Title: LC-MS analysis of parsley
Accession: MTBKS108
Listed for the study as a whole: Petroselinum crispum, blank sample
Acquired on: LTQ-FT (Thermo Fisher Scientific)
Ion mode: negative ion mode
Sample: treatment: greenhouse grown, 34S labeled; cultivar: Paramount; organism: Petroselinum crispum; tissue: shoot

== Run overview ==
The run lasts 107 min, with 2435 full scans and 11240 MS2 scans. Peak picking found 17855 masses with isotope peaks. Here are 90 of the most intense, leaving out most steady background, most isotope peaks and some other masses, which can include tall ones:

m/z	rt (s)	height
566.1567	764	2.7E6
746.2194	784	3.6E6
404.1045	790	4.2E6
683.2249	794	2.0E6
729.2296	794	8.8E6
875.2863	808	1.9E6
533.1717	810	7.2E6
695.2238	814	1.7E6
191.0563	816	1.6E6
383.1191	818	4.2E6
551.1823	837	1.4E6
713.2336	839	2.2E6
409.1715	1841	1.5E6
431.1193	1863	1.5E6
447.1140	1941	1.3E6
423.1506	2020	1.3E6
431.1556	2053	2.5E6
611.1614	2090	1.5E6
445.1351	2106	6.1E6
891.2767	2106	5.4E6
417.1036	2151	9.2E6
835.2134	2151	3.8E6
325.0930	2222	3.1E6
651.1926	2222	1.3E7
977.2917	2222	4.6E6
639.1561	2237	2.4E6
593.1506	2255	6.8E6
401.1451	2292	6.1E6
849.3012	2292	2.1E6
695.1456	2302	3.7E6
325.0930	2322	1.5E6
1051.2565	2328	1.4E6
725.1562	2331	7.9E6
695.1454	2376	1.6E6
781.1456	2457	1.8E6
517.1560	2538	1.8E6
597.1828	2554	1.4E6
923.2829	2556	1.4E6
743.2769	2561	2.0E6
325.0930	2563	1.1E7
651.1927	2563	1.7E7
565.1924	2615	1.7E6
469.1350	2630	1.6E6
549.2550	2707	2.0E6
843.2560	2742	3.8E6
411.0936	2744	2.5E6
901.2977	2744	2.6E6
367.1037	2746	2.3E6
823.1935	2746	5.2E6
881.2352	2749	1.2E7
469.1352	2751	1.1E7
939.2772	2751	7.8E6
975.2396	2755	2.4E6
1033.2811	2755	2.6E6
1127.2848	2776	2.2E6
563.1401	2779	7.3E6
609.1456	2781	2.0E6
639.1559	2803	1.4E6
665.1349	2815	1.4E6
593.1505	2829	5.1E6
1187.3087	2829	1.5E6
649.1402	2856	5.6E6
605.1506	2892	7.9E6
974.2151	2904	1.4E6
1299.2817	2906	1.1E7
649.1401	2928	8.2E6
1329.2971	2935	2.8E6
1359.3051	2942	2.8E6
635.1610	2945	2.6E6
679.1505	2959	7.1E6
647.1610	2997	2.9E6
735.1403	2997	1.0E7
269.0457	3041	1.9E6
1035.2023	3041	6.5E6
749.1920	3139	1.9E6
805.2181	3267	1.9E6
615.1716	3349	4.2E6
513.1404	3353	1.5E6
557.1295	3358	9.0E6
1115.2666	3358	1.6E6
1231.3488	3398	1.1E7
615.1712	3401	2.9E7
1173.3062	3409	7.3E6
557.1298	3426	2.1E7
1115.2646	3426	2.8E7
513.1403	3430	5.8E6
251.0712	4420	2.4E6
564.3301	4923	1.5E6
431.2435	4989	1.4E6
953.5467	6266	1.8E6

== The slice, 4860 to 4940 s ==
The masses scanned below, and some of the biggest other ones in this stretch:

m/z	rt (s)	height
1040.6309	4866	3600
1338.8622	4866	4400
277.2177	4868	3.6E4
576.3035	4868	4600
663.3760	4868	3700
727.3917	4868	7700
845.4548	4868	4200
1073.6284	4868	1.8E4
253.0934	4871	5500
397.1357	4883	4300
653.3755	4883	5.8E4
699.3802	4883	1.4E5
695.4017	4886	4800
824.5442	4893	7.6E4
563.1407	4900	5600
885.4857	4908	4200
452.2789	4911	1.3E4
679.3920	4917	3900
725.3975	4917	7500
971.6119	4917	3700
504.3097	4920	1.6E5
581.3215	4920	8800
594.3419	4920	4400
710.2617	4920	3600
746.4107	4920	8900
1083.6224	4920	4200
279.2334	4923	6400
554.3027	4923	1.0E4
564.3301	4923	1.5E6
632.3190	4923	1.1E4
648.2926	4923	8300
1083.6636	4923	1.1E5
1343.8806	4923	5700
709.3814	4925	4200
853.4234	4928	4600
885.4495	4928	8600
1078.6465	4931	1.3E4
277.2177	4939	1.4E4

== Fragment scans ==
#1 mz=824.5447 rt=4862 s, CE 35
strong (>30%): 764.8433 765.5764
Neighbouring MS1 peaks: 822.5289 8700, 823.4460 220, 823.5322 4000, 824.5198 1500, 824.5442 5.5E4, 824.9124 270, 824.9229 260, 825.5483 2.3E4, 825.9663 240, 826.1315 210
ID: Ion formula probably C45H79NO10P-.

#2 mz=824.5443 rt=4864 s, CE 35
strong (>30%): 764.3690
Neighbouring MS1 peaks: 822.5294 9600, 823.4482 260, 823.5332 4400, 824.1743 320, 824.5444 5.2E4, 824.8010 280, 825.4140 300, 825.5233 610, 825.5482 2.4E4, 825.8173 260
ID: Ion formula probably C45H79NO10P-. Much of the strong signal is not assigned to this ion.

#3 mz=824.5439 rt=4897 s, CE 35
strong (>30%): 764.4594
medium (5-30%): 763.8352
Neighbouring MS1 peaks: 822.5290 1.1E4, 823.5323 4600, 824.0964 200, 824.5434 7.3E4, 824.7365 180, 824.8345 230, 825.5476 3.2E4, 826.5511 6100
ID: Ion formula probably C45H79NO10P-. This scan alone may not settle the call.

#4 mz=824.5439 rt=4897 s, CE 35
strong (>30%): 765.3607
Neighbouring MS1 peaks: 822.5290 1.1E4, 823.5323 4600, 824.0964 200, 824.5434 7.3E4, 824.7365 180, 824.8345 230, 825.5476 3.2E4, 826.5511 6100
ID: Ion formula probably C45H79NO10P-. Much of the strong signal is not assigned to this ion.

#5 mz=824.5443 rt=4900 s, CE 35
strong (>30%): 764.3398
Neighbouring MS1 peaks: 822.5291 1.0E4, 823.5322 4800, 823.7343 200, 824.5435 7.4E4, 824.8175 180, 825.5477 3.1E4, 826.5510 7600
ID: Ion formula probably C45H79NO10P-. This scan alone may not settle the call. Much of the strong signal is not assigned to this ion.

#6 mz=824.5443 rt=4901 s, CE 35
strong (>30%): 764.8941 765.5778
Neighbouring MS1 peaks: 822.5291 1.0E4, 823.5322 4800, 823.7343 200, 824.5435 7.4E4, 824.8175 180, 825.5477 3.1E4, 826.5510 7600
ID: Ion formula probably C45H79NO10P-.

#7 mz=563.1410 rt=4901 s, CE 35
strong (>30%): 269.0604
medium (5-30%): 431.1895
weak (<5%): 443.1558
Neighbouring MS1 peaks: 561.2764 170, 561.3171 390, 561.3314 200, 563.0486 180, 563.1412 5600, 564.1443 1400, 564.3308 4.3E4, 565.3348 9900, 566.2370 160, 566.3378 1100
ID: Ion formula probably C26H27O14-. This scan alone may not settle the call. (p = 0.81)

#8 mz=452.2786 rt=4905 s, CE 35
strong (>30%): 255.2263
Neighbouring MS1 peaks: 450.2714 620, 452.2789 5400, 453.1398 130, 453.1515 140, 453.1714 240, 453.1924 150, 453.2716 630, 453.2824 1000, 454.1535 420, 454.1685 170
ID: Ion formula probably C21H43NO7P-. This scan alone may not settle the call.

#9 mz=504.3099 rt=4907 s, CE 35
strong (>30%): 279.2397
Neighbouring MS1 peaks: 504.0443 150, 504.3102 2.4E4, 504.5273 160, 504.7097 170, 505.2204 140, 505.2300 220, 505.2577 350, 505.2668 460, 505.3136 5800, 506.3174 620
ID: Ion formula probably C25H47NO7P-. Another ion of the same compound would help confirm this.

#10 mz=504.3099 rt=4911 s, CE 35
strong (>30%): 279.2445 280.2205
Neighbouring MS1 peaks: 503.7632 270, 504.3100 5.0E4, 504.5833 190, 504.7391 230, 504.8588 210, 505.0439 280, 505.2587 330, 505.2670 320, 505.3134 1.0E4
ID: Ion formula probably C25H47NO7P-. Another ion of the same compound would help confirm this. (p = 0.70)

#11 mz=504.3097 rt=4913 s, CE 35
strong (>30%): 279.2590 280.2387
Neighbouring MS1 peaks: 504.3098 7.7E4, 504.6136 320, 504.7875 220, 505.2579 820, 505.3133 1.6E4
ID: Ion formula probably C25H47NO7P-. Another ion of the same compound would help confirm this.

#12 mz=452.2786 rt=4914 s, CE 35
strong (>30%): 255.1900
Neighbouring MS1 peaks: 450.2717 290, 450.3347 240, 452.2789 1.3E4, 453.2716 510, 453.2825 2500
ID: Ion formula C21H43NO7P-; adduct and structure open. This scan alone may not settle the call.

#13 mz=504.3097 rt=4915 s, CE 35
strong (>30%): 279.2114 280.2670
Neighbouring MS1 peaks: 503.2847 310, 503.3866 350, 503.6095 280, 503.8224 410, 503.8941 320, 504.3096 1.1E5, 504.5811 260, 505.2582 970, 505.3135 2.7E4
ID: Ion formula probably C25H47NO7P-. Another ion of the same compound would help confirm this.

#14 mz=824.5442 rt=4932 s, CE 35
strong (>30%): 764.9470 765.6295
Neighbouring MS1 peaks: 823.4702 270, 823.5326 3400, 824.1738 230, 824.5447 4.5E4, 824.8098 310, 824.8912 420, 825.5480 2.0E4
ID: Ion formula probably C45H79NO10P-. Much of the strong signal is not assigned to this ion.

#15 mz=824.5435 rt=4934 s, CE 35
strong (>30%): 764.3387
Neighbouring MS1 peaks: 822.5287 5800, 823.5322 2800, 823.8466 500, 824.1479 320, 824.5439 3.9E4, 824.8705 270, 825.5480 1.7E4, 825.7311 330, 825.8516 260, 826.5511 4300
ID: Ion formula probably C45H79NO10P-. This scan alone may not settle the call. Much of the strong signal is not assigned to this ion.

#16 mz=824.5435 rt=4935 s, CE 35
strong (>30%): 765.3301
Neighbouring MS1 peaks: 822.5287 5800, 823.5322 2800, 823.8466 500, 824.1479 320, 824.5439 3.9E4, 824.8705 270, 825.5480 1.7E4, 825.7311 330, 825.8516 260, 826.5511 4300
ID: Ion formula probably C45H79NO10P-. Much of the strong signal is not assigned to this ion.

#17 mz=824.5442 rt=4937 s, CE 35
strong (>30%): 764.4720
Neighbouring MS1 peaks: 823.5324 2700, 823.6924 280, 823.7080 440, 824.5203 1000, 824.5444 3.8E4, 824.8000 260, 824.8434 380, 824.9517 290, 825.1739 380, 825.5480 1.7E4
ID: Ion formula probably C45H79NO10P-. This scan alone may not settle the call. Much of the strong signal is not assigned to this ion.

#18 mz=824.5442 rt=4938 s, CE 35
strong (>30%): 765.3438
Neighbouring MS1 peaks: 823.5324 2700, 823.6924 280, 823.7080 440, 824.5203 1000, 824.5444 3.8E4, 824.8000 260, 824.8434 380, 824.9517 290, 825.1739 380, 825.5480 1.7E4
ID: Ion formula probably C45H79NO10P-. Much of the strong signal is not assigned to this ion.

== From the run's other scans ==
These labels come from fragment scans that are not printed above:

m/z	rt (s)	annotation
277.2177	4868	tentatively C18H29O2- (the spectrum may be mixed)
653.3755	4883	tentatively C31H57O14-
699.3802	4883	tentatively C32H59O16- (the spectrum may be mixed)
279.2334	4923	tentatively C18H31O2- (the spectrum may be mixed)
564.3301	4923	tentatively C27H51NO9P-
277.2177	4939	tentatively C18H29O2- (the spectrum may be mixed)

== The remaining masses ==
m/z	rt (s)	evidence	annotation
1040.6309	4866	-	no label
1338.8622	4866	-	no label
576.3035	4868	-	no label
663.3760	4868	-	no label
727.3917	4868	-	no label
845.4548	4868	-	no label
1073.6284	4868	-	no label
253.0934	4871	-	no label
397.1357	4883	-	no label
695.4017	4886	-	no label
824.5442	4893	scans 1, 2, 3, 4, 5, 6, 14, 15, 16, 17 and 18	tentatively C45H79NO10P-
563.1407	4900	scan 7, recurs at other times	tentatively C26H27O14- (perhaps background, or a peak's tail)
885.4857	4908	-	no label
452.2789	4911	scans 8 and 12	tentatively C21H43NO7P-
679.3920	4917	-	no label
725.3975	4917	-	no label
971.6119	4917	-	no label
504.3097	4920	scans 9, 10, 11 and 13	tentatively C25H47NO7P-
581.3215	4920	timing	probably [M+NO3]- of the molecule that gives 564.3301 (tentatively C26H50NO7P)
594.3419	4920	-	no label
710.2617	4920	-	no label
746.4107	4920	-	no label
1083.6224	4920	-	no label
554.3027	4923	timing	probably [M+Cl]- of the molecule that gives 564.3301 (tentatively C26H50NO7P)
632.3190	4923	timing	probably [M+HCOO+HCOONa]- of the molecule that gives 564.3301 (tentatively C26H50NO7P)
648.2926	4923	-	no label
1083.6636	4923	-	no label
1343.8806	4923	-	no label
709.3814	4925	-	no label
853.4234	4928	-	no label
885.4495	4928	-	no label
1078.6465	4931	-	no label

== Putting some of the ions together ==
- At 4923 s, 4 masses probably come from one molecule, C26H50NO7P: 564.3301 [M+HCOO]-, 554.3027 [M+Cl]-, 581.3215 [M+NO3]- and 632.3190 [M+HCOO+HCOONa]-.